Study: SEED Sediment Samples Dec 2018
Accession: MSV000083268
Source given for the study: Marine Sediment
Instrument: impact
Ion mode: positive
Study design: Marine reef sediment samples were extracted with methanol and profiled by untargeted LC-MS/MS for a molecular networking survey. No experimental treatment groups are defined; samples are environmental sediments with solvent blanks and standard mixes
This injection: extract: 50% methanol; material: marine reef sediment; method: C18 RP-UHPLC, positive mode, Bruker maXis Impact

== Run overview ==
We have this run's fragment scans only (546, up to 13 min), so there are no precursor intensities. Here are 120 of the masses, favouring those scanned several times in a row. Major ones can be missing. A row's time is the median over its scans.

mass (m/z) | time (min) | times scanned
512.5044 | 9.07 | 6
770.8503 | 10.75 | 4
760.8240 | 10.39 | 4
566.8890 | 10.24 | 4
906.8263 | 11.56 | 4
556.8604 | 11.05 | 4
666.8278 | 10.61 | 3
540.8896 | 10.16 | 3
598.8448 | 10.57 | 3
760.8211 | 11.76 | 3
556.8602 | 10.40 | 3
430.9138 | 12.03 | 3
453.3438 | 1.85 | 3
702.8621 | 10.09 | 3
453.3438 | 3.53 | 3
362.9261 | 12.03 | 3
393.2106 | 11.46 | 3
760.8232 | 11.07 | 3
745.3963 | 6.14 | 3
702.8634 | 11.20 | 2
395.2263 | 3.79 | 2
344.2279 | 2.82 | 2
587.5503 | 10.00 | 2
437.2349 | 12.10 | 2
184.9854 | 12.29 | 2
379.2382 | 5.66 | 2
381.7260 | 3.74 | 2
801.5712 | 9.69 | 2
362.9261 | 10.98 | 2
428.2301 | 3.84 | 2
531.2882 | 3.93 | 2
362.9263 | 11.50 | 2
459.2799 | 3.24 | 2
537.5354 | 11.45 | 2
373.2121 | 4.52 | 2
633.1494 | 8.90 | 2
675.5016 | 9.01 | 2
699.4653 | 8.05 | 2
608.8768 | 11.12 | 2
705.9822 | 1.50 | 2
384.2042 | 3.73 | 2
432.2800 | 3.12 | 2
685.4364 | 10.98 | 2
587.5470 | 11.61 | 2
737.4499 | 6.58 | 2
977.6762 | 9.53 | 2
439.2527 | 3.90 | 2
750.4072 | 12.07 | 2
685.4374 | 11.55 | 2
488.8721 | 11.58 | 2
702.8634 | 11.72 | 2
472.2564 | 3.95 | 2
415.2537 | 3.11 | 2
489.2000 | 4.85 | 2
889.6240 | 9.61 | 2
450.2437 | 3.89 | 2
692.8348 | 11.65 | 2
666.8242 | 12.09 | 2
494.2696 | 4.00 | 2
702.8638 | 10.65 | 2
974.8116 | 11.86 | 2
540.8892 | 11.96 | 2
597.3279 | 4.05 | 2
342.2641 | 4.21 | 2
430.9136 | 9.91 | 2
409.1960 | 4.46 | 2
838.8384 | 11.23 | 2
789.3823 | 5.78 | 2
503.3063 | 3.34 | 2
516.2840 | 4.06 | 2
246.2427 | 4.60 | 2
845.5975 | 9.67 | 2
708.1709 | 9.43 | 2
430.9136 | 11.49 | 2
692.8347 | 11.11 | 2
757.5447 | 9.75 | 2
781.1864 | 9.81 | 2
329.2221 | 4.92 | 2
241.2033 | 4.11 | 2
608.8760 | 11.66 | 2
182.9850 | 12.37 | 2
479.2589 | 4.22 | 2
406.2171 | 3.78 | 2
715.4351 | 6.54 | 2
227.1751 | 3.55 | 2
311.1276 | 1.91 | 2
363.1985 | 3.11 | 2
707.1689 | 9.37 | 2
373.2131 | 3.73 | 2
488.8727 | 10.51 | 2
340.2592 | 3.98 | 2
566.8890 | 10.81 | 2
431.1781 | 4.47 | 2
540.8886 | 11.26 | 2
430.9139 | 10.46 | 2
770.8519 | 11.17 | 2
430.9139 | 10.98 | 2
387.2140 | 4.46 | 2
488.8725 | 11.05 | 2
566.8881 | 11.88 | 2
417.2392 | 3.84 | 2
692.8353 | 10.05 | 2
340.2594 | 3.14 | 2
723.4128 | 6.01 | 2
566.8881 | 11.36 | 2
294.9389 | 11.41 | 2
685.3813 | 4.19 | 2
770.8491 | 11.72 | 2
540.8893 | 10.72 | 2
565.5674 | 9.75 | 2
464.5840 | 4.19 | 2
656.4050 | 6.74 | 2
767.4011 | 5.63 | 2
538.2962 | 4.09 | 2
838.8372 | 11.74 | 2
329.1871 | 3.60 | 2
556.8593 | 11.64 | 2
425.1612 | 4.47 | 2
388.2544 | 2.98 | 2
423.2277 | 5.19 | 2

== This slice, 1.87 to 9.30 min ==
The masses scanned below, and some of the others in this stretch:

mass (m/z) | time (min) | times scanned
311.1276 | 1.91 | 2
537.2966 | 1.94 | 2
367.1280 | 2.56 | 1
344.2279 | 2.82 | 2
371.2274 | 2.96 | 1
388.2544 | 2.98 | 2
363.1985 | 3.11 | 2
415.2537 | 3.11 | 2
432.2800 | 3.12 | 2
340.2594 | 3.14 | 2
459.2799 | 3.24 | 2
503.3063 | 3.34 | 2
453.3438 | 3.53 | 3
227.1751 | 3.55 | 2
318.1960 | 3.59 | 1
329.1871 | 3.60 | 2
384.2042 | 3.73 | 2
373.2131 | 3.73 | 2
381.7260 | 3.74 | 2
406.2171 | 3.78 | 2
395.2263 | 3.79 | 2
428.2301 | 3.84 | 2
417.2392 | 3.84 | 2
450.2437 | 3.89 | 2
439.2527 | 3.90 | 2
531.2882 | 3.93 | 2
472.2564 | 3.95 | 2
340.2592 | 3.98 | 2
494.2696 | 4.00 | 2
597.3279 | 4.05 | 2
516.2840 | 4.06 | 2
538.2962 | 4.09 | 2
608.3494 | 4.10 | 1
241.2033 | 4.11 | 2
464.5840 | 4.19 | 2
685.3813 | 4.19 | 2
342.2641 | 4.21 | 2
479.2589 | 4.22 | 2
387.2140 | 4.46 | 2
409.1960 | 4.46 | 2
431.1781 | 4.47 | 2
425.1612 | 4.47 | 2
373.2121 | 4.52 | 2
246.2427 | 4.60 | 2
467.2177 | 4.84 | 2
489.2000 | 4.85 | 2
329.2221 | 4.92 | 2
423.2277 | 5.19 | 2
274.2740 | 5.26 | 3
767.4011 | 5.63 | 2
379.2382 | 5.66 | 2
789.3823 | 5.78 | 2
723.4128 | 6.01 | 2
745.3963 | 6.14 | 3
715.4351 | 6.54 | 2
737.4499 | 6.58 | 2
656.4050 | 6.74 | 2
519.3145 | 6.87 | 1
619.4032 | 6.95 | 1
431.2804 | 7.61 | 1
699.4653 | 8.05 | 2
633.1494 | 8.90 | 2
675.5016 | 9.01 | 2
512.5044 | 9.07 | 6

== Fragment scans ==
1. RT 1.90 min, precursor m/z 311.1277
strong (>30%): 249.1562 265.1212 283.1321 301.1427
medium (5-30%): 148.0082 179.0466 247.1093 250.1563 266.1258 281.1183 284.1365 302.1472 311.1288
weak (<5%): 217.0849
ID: Ion formula probably C19H19O4+.
Annotated peaks: 217.0849 = C13H13O3+ (C6H6O lost); 265.1212 = C18H17O2+ (CH2O2 lost); 283.1321 = C18H19O3+ (CO lost); 311.1288 = C19H19O4+ (precursor)

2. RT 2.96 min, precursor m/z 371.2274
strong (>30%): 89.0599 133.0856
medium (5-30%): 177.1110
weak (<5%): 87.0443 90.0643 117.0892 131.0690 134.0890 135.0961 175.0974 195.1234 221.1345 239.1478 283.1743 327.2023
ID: C16H34O9, seen as [M+H]+; assigned to Octaethylene glycol, OCCOCCOCCOCCOCCOCCOCCOCCO. Likely class: Organooxygen compounds.
Ranked candidates for C16H34O9 [M+H]+: Octaethylene glycol, OCCOCCOCCOCCOCCOCCOCCOCCO, p=0.92; not listed, p=0.08
Annotated peaks: 89.0599 = C4H9O2+ (piece *CCOCCO); 133.0856 = C6H13O3+ (piece *CCOCCOCCO); 177.1110 = C8H17O4+ (piece *CCOCCOCCOCCO)

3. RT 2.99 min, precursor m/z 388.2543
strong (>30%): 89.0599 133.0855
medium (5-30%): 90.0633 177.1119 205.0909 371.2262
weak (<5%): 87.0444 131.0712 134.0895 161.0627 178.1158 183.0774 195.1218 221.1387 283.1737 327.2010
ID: Appears at about the same time as scan 2, and the two masses fit one molecule, C16H34O9, as [M+H]+ there and [M+NH4]+ here. [M+NH4]+ of C16H34O9, probably Octaethylene glycol, OCCOCCOCCOCCOCCOCCOCCOCCO. Likely class: Organooxygen compounds.
Ranked candidates for C16H34O9 [M+NH4]+: Octaethylene glycol, OCCOCCOCCOCCOCCOCCOCCOCCO, p=0.90; not listed, p=0.10
Annotated peaks: 89.0599 = C4H9O2+ (piece *CCOCCO); 133.0855 = C6H13O3+ (piece *CCOCCOCCO); 177.1119 = C8H17O4+ (piece *CCOCCOCCOCCO); 327.2010 = C14H31O8+ (piece *OCCOCCOCCOCCOCCOCCOCCO); 371.2262 = C16H35O9+ (NH3 lost)

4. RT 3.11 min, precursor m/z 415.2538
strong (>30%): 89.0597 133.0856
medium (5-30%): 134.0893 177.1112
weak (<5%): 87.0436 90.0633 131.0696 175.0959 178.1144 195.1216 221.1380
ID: [M+H]+, C18H38O10, OCCOCCOCCOCCOCCOCCOCCOCCOCCO, Nonaethylene glycol [level 2]. Compound class: Organic oxygen compounds / Organooxygen compounds.
Annotated peaks: 87.0436 = C4H7O2+; 89.0597 = C4H9O2+ (piece *CCOCCO); 131.0696 = C6H11O3+; 133.0856 = C6H13O3+ (piece *CCOCCOCCO); 175.0959 = C8H15O4+; 177.1112 = C8H17O4+ (piece *CCOCCOCCOCCO); 195.1216 = C8H19O5+ (piece *OCCOCCOCCOCCO); 221.1380 = C10H21O5+ (piece *CCOCCOCCOCCOCCO)

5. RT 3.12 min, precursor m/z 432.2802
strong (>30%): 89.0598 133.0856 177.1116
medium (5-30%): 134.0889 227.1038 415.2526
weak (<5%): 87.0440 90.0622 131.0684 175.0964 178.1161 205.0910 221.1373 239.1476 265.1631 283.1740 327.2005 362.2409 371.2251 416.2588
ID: Comes out with scan 4, and together they fit one molecule, C18H38O10, as [M+H]+ there and [M+NH4]+ here. [M+NH4]+ of C18H38O10, probably Nonaethylene glycol, OCCOCCOCCOCCOCCOCCOCCOCCOCCO. Likely class: Organooxygen compounds.
Ranked candidates for C18H38O10 [M+NH4]+: Nonaethylene glycol, OCCOCCOCCOCCOCCOCCOCCOCCOCCO, p=0.87; not listed, p=0.13
Annotated peaks: 87.0440 = C4H7O2+; 89.0598 = C4H9O2+ (piece *CCOCCO); 133.0856 = C6H13O3+ (piece *CCOCCOCCO); 177.1116 = C8H17O4+ (piece *CCOCCOCCOCCO); 415.2526 = C18H39O10+ (NH3 lost)

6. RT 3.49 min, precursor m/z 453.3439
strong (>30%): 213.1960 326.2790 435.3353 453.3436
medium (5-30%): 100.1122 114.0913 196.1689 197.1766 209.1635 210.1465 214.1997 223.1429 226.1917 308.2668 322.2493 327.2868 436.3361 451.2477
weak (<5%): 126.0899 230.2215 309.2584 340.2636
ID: C24H45N4O4+; most likely C24H44N4O4 as [M+H]+. No structure assigned. Likely class: Lactams.
Ranked candidates for C24H44N4O4 [M+H]+: O=C1CCCCCNC(=O)CCCCCNC(=O)CCCCC(=O)NCCCCCCN1 (in silico), p=0.09; O=C1CCCCC(=O)NCCCCCCNC(=O)CCCCC(=O)NCCCCCCN1, p=0.08; O=C1CCCCCNC(=O)CCCCCNC(=O)CCCCCNC(=O)CCCCCN1, p=0.06; not listed, p=0.77
Annotated peaks: 100.1122 = C6H14N+; 114.0913 = C6H12NO+; 196.1689 = C12H22NO+; 197.1766 = C10H21N4+; 210.1465 = C10H18N4O+•; 213.1960 = C12H25N2O+; 223.1429 = C12H19N2O2+; 226.1917 = C12H24N3O+; 230.2215 = C12H28N3O+; 322.2493 = C18H32N3O2+; 326.2790 = C18H36N3O2+; 340.2636 = C23H34NO+; 453.3436 = C24H45N4O4+ (precursor)

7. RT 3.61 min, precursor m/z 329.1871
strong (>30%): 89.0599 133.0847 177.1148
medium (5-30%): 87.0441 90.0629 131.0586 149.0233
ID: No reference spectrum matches. No formula scored well. Fragments with one fitting formula: 89.0599 C4H9O2+, 87.0441 C4H7O2+. Often a marker: 89.0599 (polyethylene glycol unit); isomers are possible.

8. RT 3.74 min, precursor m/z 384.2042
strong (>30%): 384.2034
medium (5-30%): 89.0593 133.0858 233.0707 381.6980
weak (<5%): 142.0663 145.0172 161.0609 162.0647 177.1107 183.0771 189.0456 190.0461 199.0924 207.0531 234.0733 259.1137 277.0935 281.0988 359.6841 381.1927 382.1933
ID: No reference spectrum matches. No formula scored well. Fragments with one fitting formula: 133.0858 C6H13O3+, 89.0593 C4H9O2+. Often a marker: 133.0858 (polyethylene glycol unit), 89.0593 (polyethylene glycol unit); isomers are possible.

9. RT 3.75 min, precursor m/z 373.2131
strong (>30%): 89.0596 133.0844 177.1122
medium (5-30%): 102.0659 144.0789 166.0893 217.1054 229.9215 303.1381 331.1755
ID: Probably not a sample metabolite as such: magnesium adduct ion, MgC17H35NO4S+.

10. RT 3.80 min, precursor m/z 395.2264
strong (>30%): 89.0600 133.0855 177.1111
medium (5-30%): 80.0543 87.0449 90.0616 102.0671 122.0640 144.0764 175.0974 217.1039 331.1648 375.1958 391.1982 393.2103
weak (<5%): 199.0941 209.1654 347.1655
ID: Probably not a sample metabolite as such: magnesium adduct ion, MgC18H33N3O5+.

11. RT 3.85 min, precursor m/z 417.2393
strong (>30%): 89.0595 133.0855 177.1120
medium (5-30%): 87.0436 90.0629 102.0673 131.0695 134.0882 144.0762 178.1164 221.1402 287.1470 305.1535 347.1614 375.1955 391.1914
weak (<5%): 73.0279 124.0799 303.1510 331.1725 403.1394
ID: Probably not a sample metabolite as such: magnesium adduct ion, MgC13H37N4O9+.

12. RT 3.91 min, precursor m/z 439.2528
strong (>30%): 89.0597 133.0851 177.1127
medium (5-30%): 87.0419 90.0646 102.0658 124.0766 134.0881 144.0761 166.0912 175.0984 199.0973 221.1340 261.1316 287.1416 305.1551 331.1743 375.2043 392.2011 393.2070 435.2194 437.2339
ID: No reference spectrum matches. No formula scored well. Fragments with one fitting formula: 144.0761 C5H10N3O2+, 102.0658 C3H8N3O+, 89.0597 C4H9O2+. Often a marker: 89.0597 (polyethylene glycol unit); isomers are possible.

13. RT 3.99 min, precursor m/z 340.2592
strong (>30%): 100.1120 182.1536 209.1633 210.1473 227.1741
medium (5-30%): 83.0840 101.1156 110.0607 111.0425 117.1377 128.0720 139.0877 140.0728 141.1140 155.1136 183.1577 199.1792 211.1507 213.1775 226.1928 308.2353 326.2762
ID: Tentatively O=C1CCCCCNC(=O)CCCCCNC(=O)CCCCCN1 (C18H33N3O3, [M+H]+). This scan alone may not settle the call.
Ranked candidates: O=C1CCCCCNC(=O)CCCCCNC(=O)CCCCCN1 as [M+H]+, p=0.62; 6-[6-(6-aminohexanoylamino)hexanoylamino]hexanoic acid, NCCCCCC(=O)NCCCCCC(=O)NCCCCCC(=O)O as [M+H-H2O]+, p=0.04; not listed, p=0.34
Annotated peaks: 100.1120 = C6H14N+; 110.0607 = C6H8NO+; 117.1377 = C6H17N2+; 182.1536 = C11H20NO+

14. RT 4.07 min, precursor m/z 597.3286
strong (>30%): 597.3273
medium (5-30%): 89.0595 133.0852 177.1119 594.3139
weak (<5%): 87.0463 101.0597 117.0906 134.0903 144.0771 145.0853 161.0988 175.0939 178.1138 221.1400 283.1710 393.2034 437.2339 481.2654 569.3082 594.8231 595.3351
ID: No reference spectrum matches. No formula scored well. Fragments with one fitting formula: 101.0597 C5H9O2+, 89.0595 C4H9O2+. Often a marker: 89.0595 (polyethylene glycol unit); isomers are possible.

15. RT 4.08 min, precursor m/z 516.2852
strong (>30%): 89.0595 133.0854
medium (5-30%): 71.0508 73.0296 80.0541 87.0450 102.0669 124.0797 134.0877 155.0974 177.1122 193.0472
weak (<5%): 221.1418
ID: Tentatively CCCCCCCCCCCCOCCOCCOCCOC(=O)CC(C(=O)O)S(=O)(=O)O or a related isomer (C22H42O10S, [M+NH4]+). This scan alone may not settle the call.
Annotated peaks: 89.0595 = C4H9O2+; 133.0854 = C6H13O3+; 177.1122 = C8H17O4+

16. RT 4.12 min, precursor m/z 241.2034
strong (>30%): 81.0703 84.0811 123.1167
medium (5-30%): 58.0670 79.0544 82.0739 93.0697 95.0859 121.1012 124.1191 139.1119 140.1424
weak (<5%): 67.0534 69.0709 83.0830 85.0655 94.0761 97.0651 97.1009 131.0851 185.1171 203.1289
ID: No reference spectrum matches. No formula scored well. Fragments with one fitting formula: 84.0811 C5H10N+. Often a marker: 84.0811 (lysine or pipecolate immonium); isomers are possible.

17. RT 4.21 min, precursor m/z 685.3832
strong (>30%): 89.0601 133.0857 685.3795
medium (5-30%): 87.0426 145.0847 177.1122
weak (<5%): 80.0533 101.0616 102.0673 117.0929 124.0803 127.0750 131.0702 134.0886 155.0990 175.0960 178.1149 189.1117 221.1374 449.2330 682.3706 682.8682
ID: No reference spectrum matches. No formula scored well. Fragments with one fitting formula: 133.0857 C6H13O3+, 131.0702 C6H11O3+, 89.0601 C4H9O2+. Often a marker: 133.0857 (polyethylene glycol unit), 89.0601 (polyethylene glycol unit); isomers are possible.

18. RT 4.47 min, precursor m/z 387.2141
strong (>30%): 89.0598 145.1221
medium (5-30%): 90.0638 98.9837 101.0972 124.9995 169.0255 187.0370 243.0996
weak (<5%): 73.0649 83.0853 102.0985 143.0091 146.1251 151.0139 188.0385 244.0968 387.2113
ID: [M+H]+ of C16H35O8P, probably bis[2-(2-butoxyethoxy)ethyl] hydrogen phosphate, CCCCOCCOCCOP(=O)(O)OCCOCCOCCCC. Likely class: Organic phosphoric acids and derivatives.
Ranked candidates for C16H35O8P [M+H]+: bis[2-(2-butoxyethoxy)ethyl] hydrogen phosphate, CCCCOCCOCCOP(=O)(O)OCCOCCOCCCC, p=0.70; not listed, p=0.30
Annotated peaks: 83.0853 = C6H11+; 89.0598 = C4H9O2+; 98.9837 = H4O4P+; 124.9995 = C2H6O4P+; 145.1221 = C8H17O2+ (piece *CCOCCOCCCC); 169.0255 = C4H10O5P+; 187.0370 = C4H12O6P+; 243.0996 = C8H20O6P+ (piece *OP(=O)(O)OCCOCCOCCCC); 387.2113 = C16H36O8P+ (precursor)

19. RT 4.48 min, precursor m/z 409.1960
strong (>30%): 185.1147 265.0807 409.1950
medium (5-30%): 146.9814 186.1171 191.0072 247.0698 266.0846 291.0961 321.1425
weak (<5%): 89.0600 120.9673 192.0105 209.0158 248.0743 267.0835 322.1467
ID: Appears at about the same time as scan 18, and together they fit one molecule, C16H35O8P, as [M+H]+ there and [M+Na]+ here. Tentatively bis[2-(2-butoxyethoxy)ethyl] hydrogen phosphate, CCCCOCCOCCOP(=O)(O)OCCOCCOCCCC (C16H35O8P, [M+Na]+). Likely class: Organic phosphoric acids and derivatives.
Ranked candidates for C16H35O8P [M+Na]+: bis[2-(2-butoxyethoxy)ethyl] hydrogen phosphate, CCCCOCCOCCOP(=O)(O)OCCOCCOCCCC, p=0.69; not listed, p=0.31
Annotated peaks: 146.9814 = C2H5NaO4P+; 185.1147 = C8H18NaO3+; 191.0072 = C4H9NaO5P+; 247.0698 = C8H17NaO5P+; 265.0807 = C8H19NaO6P+; 291.0961 = C10H21NaO6P+; 321.1425 = C12H27NaO6P+ (C4H8O2 lost); 409.1950 = C16H35NaO8P+ (precursor)

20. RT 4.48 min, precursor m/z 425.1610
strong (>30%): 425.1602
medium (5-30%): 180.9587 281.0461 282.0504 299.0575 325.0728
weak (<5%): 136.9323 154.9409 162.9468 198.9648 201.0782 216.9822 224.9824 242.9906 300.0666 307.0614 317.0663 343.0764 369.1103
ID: Reads as metal adduct ion.

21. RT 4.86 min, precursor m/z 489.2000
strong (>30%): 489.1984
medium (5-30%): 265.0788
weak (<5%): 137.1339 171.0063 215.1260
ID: Ion formula probably C26H30N2NaO6+. This scan alone may not settle the call.
Annotated peaks: 215.1260 = C9H20NaO4+; 265.0788 = C10H14N2NaO5+; 489.1984 = C26H30N2NaO6+ (precursor)

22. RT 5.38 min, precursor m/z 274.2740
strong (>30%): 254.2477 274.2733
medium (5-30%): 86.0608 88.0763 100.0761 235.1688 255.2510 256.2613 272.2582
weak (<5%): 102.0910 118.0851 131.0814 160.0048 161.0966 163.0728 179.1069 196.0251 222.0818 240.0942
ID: The ion is C16H36NO2+. This scan alone may not settle the call.

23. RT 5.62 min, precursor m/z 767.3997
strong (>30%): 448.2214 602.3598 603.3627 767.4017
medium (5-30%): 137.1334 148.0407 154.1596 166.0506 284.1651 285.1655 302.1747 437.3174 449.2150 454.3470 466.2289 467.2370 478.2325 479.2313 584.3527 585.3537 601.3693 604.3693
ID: C44H55N4O8+; most likely C44H54N4O8 as [M+H]+. No structure assigned.
Annotated peaks: 154.1596 = C10H20N+; 166.0506 = C8H8NO3+; 284.1651 = C18H22NO2+; 285.1655 = C10H25N2O7+; 302.1747 = C18H24NO3+; 448.2214 = C26H30N3O4+; 478.2325 = C27H32N3O5+; 479.2313 = C31H31N2O3+; 584.3527 = C41H46NO2+; 604.3693 = C43H46N3+; 767.4017 = C44H55N4O8+ (precursor)

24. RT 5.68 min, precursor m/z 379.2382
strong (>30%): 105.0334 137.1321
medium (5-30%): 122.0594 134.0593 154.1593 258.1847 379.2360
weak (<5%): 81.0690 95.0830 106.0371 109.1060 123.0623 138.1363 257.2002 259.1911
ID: Tentatively N-[(5-benzamido-1,3,3-trimethylcyclohexyl)methyl]benzamide, CC1(C)CC(NC(=O)c2ccccc2)CC(C)(CNC(=O)c2ccccc2)C1 (C24H30N2O2, [M+H]+). Likely class: Benzene and substituted derivatives.
Ranked candidates for C24H30N2O2 [M+H]+: N-[(5-benzamido-1,3,3-trimethylcyclohexyl)methyl]benzamide, CC1(C)CC(NC(=O)c2ccccc2)CC(C)(CNC(=O)c2ccccc2)C1, p=0.65; N-[4-(2-benzamidopropan-2-yl)-1-methylcyclohexyl]benzamide, CC1(NC(=O)c2ccccc2)CCC(C(C)(C)NC(=O)c2ccccc2)CC1, p=0.04; not listed, p=0.31
Annotated peaks: 81.0690 = C6H9+; 105.0334 = C7H5O+; 122.0594 = C7H8NO+; 134.0593 = C8H8NO+; 137.1321 = C10H17+; 154.1593 = C10H20N+; 257.2002 = C17H25N2+; 258.1847 = C17H24NO+; 379.2360 = C24H31N2O2+ (precursor)

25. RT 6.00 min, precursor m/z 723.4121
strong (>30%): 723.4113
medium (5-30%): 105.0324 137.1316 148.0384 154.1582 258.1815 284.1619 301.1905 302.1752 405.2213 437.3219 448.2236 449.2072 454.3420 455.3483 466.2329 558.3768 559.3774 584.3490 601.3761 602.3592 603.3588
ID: C43H55N4O6+; most likely C43H54N4O6 as [M+H]+. No structure assigned.
Annotated peaks: 137.1316 = C10H17+; 148.0384 = C8H6NO2+; 154.1582 = C10H20N+; 258.1815 = C12H24N3O3+; 301.1905 = C18H25N2O2+; 302.1752 = C18H24NO3+; 405.2213 = C30H29O+; 449.2072 = C26H29N2O5+; 454.3420 = C28H44N3O2+; 466.2329 = C26H32N3O5+; 602.3592 = C36H48N3O5+; 603.3588 = C40H47N2O3+; 723.4113 = C43H55N4O6+ (precursor)

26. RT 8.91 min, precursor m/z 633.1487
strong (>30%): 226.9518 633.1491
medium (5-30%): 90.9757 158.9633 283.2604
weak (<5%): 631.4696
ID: Ion formula probably C33H31Cl2N4O3S+. This scan alone may not settle the call.
Ranked candidates for C33H30Cl2N4O3S [M+H]+: Cc1cc(C)c(C2C(C#N)=C(N)N(c3ccc(Cl)c([N+](=O)[O-])c3)C3=C2C(=O)CC(C)(C)C3)cc1CSc1ccc(Cl)cc1, p=0.08; Cc1cc(CSc2ccc(Cl)cc2)c(C)c(C2C(C#N)=C(N)N(c3cc([N+](=O)[O-])ccc3Cl)C3=C2C(=O)CC(C)(C)C3)c1, p=0.04; Cc1cc(C)c(C2C(C#N)=C(N)N(c3cc([N+](=O)[O-])ccc3Cl)C3=C2C(=O)CC(C)(C)C3)cc1CSc1ccc(Cl)cc1, p=0.04; Cc1cc(C)c(C2C(C#N)=C(N)N(c3ccc(Cl)cc3[N+](=O)[O-])C3=C2C(=O)CC(C)(C)C3)cc1CSc1ccc(Cl)cc1, p=0.03; Cc1cc(CSc2ccc(Cl)cc2)c(C)c(C2C(C#N)=C(N)N(c3ccc(Cl)c([N+](=O)[O-])c3)C3=C2C(=O)CC(C)(C)C3)c1, p=0.03; not listed, p=0.78

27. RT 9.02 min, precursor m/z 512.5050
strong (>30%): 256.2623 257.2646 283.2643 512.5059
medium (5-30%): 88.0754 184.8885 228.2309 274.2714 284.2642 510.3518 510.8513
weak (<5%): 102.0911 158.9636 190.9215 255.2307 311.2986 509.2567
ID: The ion is C32H66NO3+. This scan alone may not settle the call.

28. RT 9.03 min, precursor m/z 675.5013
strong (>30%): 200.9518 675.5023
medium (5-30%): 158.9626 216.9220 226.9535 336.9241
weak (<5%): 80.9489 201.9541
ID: Reads as inorganic or metal-containing ion.

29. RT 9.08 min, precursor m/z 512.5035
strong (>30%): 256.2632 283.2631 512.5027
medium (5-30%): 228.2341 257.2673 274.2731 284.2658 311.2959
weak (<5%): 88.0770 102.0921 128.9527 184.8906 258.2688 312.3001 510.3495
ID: The ion is C32H66NO3+. This scan alone may not settle the call.
Annotated peaks: 102.0921 = C5H12NO+; 256.2632 = C16H34NO+; 274.2731 = C16H36NO2+; 283.2631 = C18H35O2+; 512.5027 = C32H66NO3+ (precursor)

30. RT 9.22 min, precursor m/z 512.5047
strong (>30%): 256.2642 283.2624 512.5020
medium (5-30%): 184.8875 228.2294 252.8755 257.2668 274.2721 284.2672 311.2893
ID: The ion is C32H66NO3+. This scan alone may not settle the call.
Annotated peaks: 256.2642 = C16H34NO+; 283.2624 = C18H35O2+; 512.5020 = C32H66NO3+ (precursor)

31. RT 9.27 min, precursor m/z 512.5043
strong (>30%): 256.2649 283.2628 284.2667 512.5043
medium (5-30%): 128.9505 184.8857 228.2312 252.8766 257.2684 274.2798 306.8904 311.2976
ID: The ion is C32H66NO3+. This scan alone may not settle the call.

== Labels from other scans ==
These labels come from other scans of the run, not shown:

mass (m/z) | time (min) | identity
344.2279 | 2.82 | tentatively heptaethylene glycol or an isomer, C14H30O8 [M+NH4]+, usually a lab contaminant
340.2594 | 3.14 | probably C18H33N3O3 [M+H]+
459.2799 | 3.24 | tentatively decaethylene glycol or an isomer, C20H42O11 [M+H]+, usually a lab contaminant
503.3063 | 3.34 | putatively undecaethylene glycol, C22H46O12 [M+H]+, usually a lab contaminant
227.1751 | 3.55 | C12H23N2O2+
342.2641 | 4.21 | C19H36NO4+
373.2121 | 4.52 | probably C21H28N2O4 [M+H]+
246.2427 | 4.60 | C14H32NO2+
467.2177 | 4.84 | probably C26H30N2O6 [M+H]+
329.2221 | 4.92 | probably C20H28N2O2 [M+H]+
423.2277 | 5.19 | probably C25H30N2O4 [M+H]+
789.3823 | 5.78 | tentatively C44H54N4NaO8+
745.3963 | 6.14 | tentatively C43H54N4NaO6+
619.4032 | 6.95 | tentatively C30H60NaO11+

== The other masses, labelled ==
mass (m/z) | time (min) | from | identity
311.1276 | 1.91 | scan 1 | tentatively C19H19O4+
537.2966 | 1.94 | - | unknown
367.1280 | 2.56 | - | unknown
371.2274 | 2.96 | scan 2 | Octaethylene glycol, C16H34O9 [M+H]+, usually a lab contaminant
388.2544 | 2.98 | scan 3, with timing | probably [M+NH4]+ of the molecule that gives 371.2274 (Octaethylene glycol), usually a lab contaminant
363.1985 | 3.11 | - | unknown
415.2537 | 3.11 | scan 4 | putatively Nonaethylene glycol, C18H38O10 [M+H]+, usually a lab contaminant
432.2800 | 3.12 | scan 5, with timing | probably [M+NH4]+ of the molecule that gives 415.2537 (putatively Nonaethylene glycol), usually a lab contaminant
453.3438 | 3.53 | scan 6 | probably C24H44N4O4 [M+H]+
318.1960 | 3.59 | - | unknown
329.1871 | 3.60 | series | probably a PEG-type polymer or detergent, in a series with steps of C2H4O
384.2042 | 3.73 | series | probably a PEG-type polymer or detergent, in a series with steps of C2H4O
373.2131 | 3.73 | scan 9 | probably a magnesium adduct ion, in a PEG-type series, so probably a contaminant
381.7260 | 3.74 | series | probably a PEG-type polymer or detergent, in a series with steps of C2H4O
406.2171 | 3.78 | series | probably a PEG-type polymer or detergent, in a series with steps of C2H4O
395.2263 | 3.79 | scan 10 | probably a magnesium adduct ion, in a PEG-type series, so probably a contaminant
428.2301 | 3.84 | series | probably a PEG-type polymer or detergent, in a series with steps of C2H4O
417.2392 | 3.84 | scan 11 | probably a magnesium adduct ion, in a PEG-type series, so probably a contaminant
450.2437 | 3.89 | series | probably a PEG-type polymer or detergent, in a series with steps of C2H4O
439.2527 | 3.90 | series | probably a PEG-type polymer or detergent, in a series with steps of C2H4O
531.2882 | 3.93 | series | probably a PEG-type polymer or detergent, in a series with steps of C2H4O
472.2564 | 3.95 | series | probably a PEG-type polymer or detergent, in a series with steps of C2H4O
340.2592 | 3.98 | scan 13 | tentatively O=C1CCCCCNC(=O)CCCCCNC(=O)CCCCCN1, C18H33N3O3 [M+H]+, usually a lab contaminant
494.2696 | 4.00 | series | probably a PEG-type polymer or detergent, in a series with steps of C2H4O
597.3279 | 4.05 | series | probably a PEG-type polymer or detergent, in a series with steps of C2H4O
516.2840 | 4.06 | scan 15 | tentatively CCCCCCCCCCCCOCCOCCOCCOC(=O)CC(C(=O)O)S(=O)(=O)O or an isomer, C22H42O10S [M+NH4]+, usually a lab contaminant
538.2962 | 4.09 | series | probably a PEG-type polymer or detergent, in a series with steps of C2H4O
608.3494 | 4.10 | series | probably a PEG-type polymer or detergent, in a series with steps of C2H4O
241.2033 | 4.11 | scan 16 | unknown
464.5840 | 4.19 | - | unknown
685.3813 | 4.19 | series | probably a PEG-type polymer or detergent, in a series with steps of C2H4O
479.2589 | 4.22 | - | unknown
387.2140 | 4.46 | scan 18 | likely bis[2-(2-butoxyethoxy)ethyl] hydrogen phosphate, C16H35O8P [M+H]+, usually a lab contaminant
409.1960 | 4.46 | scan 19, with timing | probably [M+Na]+ of the molecule that gives 387.2140 (C16H35O8P), usually a lab contaminant
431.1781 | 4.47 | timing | probably [M+2Na-H]+ of the molecule that gives 387.2140 (C16H35O8P), usually a lab contaminant
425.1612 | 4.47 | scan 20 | probably a metal adduct ion
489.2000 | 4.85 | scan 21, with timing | probably [M+Na]+ of the molecule that gives 467.2177 (C26H30N2O6)
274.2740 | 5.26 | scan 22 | probably C16H36NO2+
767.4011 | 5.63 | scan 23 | probably C44H54N4O8 [M+H]+
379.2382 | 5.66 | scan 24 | tentatively N-[(5-benzamido-1,3,3-trimethylcyclohexyl)methyl]benzamide, C24H30N2O2 [M+H]+, usually a lab contaminant
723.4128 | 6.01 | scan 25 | probably C43H54N4O6 [M+H]+
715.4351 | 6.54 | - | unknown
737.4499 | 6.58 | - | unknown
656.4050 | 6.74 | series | probably a PEG-type polymer or detergent, in a series with steps of C2H4O
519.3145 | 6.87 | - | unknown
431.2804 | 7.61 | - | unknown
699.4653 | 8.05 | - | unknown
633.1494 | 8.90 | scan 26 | tentatively C33H31Cl2N4O3S+
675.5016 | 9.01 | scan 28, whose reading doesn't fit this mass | unknown
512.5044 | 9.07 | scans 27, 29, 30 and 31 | probably C32H66NO3+

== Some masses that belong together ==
- At 2.96 min, 2 masses probably come from one molecule, Octaethylene glycol (C16H34O9), usually a lab contaminant: 371.2274 [M+H]+ and 388.2544 [M+NH4]+.
- At 3.11 min, 2 masses probably come from one molecule, putatively Nonaethylene glycol (C18H38O10), usually a lab contaminant: 415.2537 [M+H]+ and 432.2800 [M+NH4]+.
- At 4.46 min, 3 masses probably come from one molecule, likely bis[2-(2-butoxyethoxy)ethyl] hydrogen phosphate (C16H35O8P), usually a lab contaminant: 387.2140 [M+H]+, 409.1960 [M+Na]+ and 431.1781 [M+2Na-H]+.
- At 4.84 min, 2 masses probably come from one molecule, C26H30N2O6: 467.2177 [M+H]+ and 489.2000 [M+Na]+.